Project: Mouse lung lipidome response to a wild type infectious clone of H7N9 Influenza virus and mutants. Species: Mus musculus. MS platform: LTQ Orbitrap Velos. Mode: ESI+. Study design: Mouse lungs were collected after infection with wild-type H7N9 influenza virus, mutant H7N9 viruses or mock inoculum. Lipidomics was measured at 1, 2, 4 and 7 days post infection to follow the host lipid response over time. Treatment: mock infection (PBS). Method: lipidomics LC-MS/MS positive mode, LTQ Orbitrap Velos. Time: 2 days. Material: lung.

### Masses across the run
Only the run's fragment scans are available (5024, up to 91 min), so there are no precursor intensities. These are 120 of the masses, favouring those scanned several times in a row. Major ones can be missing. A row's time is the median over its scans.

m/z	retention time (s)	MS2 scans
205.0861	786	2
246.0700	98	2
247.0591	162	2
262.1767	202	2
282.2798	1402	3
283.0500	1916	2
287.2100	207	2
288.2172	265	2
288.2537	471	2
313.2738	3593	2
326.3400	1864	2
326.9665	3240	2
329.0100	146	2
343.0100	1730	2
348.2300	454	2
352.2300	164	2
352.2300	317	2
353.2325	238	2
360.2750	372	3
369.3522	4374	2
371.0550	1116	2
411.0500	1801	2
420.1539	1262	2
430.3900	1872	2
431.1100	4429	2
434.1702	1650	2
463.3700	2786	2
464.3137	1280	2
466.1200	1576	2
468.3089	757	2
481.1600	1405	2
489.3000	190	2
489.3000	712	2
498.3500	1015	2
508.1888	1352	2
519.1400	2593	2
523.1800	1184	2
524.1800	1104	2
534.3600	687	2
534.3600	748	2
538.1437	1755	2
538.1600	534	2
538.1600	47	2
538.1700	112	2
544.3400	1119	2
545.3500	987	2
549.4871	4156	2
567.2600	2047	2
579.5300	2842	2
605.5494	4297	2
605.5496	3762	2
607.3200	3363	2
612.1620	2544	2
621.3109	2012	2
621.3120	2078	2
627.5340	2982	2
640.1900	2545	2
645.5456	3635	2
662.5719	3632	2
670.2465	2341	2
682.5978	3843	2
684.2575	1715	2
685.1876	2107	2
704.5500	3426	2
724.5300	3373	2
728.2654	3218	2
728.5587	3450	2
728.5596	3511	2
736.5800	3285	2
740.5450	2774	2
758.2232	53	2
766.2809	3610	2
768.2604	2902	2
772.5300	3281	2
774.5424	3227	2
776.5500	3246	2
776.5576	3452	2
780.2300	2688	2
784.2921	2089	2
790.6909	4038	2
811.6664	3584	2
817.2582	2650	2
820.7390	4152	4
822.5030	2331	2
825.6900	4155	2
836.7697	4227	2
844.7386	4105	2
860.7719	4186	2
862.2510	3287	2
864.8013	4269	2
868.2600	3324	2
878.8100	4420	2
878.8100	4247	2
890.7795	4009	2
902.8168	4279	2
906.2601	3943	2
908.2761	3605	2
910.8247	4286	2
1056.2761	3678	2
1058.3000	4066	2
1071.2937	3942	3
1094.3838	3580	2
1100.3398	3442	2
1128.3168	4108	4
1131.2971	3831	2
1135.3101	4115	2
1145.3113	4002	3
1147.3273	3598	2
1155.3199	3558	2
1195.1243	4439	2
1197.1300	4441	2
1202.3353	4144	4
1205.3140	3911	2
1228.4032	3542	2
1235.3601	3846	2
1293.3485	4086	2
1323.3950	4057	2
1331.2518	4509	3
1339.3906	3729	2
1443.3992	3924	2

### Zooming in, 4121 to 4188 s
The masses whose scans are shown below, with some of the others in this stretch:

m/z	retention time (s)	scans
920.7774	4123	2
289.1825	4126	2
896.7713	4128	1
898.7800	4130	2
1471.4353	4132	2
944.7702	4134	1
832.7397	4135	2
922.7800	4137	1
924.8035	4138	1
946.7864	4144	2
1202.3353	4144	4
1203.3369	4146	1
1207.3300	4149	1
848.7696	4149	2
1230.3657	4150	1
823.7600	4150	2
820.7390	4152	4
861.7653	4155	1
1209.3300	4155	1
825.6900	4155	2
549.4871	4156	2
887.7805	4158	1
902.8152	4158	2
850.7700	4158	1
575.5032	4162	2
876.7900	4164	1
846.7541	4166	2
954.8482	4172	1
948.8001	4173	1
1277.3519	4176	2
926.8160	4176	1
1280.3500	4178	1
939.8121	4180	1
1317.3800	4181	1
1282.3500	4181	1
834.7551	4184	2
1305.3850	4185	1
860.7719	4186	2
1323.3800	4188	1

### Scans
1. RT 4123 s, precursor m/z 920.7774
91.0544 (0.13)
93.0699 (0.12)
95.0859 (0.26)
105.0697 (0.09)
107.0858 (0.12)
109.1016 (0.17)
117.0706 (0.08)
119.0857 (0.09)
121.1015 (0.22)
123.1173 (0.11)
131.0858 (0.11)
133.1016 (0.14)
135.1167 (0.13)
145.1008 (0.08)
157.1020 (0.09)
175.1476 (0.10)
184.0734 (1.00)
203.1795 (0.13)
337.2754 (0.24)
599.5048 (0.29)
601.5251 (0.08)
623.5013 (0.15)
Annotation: Small ions: 135.1167 C10H15+, 133.1016 C10H13+, 121.1015 C9H13+, 109.1016 C8H13+, 95.0859 C7H11+.

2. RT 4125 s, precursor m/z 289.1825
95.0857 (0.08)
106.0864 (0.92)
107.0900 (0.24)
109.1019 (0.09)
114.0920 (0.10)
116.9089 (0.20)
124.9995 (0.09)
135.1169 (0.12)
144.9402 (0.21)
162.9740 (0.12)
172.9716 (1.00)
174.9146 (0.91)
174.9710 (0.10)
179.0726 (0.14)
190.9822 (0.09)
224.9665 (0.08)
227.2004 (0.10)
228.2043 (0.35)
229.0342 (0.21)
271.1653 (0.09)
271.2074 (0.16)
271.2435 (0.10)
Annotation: Small ions: 109.1019 C8H13+, 95.0857 C7H11+.

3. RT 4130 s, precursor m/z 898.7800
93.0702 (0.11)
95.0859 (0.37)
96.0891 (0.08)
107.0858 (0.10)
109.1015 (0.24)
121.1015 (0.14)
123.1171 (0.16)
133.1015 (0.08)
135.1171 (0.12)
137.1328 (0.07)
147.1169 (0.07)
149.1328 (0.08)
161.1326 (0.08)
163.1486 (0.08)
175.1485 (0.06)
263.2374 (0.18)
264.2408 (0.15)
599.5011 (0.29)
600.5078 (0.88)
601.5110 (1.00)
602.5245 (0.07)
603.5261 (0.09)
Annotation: Ion formula C57H102NO6+; adduct and structure open. The selected precursor is its M+2 isotope peak.

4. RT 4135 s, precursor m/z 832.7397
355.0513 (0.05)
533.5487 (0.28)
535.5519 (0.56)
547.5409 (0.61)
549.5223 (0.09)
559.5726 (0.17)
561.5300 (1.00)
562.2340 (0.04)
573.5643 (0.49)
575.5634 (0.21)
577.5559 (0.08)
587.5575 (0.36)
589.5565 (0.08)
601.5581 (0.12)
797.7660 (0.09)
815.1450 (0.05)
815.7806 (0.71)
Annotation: Assigned product ions: 601.5581 C40H73O3+, 589.5565 C39H73O3+. Ion formula probably C52H98NO6+.

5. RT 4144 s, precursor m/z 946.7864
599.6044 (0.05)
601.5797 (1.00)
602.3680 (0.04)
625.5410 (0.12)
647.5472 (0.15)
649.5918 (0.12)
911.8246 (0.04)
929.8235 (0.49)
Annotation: Assigned ions: 649.5918 C45H77O2+, 625.5410 C38H73O6+. Ion formula probably C61H104NO6+. Class: Glycerolipids.

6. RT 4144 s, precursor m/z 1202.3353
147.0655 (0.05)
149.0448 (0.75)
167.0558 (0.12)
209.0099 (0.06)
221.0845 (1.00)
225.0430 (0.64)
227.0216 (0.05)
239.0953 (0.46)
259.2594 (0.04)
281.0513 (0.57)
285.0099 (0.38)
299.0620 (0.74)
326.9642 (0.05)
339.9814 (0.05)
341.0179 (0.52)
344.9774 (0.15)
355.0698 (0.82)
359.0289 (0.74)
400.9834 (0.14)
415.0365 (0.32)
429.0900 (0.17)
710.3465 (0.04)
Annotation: Small ions: 149.0448 C5H9O5+, 147.0655 C6H11O4+.

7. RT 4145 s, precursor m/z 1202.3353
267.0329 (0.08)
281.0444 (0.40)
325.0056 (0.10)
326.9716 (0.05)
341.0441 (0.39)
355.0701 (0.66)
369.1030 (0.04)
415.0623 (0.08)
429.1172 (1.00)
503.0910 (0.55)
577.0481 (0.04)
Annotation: Likely siloxane background ion. This scan alone may not settle the call.

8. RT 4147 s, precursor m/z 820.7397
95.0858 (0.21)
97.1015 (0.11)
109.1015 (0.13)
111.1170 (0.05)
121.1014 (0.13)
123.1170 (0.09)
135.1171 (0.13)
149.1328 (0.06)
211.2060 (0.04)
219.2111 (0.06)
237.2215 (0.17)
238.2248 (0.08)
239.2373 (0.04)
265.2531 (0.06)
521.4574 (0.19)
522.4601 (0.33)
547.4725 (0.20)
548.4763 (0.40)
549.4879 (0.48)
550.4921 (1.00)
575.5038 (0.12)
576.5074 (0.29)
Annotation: Assigned ions: 549.4879 C35H65O4+, 547.4725 C35H63O4+, 521.4574 C33H61O4+, 237.2215 C16H29O+, 109.1015 C8H13+, 95.0858 C7H11+. [M+NH4]+ of TG 48:2, C51H94O6 (rule-based lipid annotation). Sum composition; the individual chains are not resolved.

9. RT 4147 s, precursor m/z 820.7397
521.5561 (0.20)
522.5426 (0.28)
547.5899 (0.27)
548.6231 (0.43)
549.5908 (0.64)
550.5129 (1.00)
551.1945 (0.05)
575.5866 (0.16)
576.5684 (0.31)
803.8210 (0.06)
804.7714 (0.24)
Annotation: Ion formula probably C51H98NO6+. This scan alone may not settle the call.

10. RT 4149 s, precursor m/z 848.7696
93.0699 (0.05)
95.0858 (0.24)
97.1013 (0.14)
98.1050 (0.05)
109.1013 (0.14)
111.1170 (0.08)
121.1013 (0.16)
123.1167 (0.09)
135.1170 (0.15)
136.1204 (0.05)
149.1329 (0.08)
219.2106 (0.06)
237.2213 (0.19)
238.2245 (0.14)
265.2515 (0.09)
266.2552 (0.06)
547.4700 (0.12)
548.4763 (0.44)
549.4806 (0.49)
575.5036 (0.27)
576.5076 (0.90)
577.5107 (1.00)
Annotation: Fragment formulas: 575.5036 C37H67O4+, 237.2213 C16H29O+, 121.1013 C9H13+, 95.0858 C7H11+. Ion formula C53H102NO6+; adduct and structure open.

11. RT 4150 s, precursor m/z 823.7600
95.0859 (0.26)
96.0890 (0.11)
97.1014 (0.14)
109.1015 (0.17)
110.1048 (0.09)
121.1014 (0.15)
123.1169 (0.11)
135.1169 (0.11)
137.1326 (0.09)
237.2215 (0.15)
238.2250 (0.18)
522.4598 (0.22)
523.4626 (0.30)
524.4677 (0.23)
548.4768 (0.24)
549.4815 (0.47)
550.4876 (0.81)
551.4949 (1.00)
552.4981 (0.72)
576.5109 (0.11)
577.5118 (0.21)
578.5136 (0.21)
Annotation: Ion formula probably C51H100NO6+. The selected precursor is its M+1 isotope peak.

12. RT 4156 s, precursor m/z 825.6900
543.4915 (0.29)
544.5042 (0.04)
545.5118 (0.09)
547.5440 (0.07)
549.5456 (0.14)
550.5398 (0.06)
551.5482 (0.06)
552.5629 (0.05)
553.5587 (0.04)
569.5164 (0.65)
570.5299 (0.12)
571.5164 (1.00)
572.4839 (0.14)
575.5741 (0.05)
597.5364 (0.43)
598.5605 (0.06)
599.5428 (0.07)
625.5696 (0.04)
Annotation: Ion formula probably C51H94NaO6+. This scan alone may not settle the call.

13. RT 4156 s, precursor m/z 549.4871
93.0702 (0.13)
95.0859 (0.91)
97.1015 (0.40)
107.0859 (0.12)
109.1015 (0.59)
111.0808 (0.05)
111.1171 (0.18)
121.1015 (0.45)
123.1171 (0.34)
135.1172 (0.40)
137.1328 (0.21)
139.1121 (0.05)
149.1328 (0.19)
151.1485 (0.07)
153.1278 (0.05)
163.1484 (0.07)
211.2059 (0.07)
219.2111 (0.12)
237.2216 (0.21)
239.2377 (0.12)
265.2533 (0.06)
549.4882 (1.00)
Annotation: Assigned ions: 109.1015 C8H13+, 95.0859 C7H11+. Ion formula C35H65O4+; adduct and structure open.

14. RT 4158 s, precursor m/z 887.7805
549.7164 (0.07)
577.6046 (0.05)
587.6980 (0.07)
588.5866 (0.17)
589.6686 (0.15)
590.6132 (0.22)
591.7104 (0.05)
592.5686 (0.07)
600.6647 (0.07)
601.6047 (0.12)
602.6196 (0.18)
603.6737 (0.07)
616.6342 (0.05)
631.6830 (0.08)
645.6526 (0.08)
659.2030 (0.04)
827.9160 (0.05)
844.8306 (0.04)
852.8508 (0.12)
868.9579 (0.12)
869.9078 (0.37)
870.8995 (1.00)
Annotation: Ion formula probably C55H103N2O6+. Another ion of the same compound would help confirm this.

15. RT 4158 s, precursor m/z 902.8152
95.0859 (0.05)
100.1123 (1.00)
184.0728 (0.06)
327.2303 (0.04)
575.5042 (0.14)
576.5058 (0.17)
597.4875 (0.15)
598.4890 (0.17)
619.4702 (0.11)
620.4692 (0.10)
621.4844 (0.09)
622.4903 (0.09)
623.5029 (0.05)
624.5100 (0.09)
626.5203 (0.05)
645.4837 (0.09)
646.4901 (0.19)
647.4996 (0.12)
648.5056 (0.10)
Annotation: Ion formula probably C57H108NO6+. This scan alone may not settle the call.

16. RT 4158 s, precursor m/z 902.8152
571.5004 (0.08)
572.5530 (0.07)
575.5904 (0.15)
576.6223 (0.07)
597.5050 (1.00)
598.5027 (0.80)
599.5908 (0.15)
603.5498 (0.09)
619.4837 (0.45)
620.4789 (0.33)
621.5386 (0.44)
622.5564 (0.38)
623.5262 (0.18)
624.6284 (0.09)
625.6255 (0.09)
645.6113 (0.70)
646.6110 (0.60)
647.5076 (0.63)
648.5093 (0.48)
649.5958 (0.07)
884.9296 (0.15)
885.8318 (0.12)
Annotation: Fragments: 624.6284 C40H82NO3+, 623.5262 C38H71O6+, 598.5027 C35H68NO6+. Ion formula probably C57H108NO6+.

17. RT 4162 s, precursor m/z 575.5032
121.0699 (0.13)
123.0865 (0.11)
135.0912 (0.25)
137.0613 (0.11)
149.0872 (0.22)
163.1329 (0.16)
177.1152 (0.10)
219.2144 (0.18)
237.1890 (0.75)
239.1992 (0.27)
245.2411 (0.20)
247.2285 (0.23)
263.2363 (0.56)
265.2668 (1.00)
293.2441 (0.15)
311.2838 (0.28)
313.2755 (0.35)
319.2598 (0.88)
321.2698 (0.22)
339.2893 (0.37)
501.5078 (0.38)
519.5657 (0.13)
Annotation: Assigned product ions: 339.2893 C21H39O3+, 313.2755 C19H37O3+, 263.2363 C18H31O+, 163.1329 C8H19O3+. Ion formula probably C37H67O4+.

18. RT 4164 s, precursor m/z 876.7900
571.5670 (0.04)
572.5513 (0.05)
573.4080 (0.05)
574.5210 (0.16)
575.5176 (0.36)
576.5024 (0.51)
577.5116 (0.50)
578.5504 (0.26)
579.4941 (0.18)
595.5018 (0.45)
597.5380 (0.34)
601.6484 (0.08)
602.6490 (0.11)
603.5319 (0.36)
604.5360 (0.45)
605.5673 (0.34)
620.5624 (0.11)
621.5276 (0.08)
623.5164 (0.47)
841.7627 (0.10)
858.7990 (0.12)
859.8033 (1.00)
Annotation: Ion formula probably C55H104NO6+. The selected precursor is its M+2 isotope peak.

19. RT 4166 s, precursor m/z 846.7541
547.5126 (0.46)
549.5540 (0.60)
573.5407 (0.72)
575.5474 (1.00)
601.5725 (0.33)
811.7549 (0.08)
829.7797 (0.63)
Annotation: Ion formula probably C53H100NO6+. This scan alone may not settle the call.

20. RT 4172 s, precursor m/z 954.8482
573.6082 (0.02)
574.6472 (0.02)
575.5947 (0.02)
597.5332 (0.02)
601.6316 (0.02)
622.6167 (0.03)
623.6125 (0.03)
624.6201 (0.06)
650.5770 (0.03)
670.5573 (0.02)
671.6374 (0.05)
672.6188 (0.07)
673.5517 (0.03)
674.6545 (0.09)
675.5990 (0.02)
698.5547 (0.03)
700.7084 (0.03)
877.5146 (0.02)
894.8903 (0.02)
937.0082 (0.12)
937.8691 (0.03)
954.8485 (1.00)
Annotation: Peaks explained: 671.6374 C45H83O3+, 623.6125 C44H79O+, 622.6167 C40H80NO3+, 601.6316 C42H81O+. Ion formula probably C61H112NO6+.

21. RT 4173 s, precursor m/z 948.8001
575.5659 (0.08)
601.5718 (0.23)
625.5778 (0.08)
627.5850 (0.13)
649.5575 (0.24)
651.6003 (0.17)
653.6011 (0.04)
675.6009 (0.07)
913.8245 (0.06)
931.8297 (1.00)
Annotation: Ion formula probably C59H107NNaO6+. Another ion of the same compound would help confirm this. Much of the strong signal is not assigned to this ion.

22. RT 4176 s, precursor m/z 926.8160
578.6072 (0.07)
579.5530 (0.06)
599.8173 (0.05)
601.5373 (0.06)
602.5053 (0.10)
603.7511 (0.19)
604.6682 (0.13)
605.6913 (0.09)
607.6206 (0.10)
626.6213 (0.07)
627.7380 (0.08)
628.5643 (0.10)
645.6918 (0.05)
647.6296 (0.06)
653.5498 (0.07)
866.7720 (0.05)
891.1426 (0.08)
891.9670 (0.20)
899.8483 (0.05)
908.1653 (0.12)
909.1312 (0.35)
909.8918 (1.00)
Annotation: Fragments: 653.5498 C43H73O4+, 645.6918 C45H89O+, 607.6206 C44H79+, 579.5530 C41H71O+. Ion formula probably C59H108NO6+.

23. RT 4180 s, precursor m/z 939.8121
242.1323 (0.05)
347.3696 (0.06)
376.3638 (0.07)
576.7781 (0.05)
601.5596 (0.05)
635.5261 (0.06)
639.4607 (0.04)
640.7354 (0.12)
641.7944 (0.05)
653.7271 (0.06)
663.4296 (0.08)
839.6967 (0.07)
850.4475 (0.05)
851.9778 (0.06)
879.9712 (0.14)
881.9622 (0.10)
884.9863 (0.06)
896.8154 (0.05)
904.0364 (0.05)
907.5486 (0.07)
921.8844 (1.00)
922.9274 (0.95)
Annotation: Ion formula probably C59H107N2O6+. Another ion of the same compound would help confirm this.

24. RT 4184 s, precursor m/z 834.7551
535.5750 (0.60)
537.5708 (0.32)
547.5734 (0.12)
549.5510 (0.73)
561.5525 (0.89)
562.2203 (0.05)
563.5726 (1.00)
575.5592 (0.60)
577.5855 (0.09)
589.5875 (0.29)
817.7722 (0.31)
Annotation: Ion formula probably C52H100NO6+.

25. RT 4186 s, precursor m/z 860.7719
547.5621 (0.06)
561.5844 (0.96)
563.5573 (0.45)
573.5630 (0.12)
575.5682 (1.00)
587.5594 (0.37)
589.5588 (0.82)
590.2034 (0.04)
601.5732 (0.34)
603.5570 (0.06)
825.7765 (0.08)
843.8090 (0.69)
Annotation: Assigned product ions: 603.5570 C36H75O6+, 589.5588 C39H73O3+, 587.5594 C36H75O5+, 573.5630 C39H73O2+. Ion formula probably C54H102NO6+.

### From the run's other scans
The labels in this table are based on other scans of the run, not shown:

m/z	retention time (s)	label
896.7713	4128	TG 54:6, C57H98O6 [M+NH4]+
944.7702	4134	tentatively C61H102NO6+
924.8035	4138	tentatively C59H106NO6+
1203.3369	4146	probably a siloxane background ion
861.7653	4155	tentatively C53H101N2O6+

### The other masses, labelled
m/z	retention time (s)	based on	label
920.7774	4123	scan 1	unknown
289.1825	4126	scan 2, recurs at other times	unknown (perhaps background, or a peak's tail)
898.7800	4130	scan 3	perhaps an isotope peak of C57H102NO6+
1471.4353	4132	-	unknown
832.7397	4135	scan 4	tentatively C52H98NO6+
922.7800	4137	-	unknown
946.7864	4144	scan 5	tentatively C61H104NO6+
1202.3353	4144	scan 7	probably a siloxane background ion
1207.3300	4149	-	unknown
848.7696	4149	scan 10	probably C53H102NO6+
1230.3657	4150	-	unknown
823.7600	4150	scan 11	perhaps an isotope peak of C51H100NO6+
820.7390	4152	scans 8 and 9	TG 48:2, C51H94O6 [M+NH4]+
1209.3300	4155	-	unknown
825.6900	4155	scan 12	tentatively C51H94NaO6+
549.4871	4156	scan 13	C35H65O4+
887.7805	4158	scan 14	tentatively C55H103N2O6+
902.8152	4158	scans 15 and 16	tentatively C57H108NO6+
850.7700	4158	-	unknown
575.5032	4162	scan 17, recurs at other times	tentatively C37H67O4+ (perhaps background, or a peak's tail)
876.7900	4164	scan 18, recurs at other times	perhaps an isotope peak of C55H104NO6+ (perhaps background, or a peak's tail)
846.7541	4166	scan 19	tentatively C53H100NO6+
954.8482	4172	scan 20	tentatively C61H112NO6+
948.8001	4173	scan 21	tentatively C59H107NNaO6+ (the spectrum may be mixed)
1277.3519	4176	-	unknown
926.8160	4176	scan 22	tentatively C59H108NO6+
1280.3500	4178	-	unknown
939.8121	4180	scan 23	tentatively C59H107N2O6+
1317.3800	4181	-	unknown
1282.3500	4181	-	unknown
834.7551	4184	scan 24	tentatively C52H100NO6+
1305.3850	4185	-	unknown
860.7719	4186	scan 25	tentatively C54H102NO6+
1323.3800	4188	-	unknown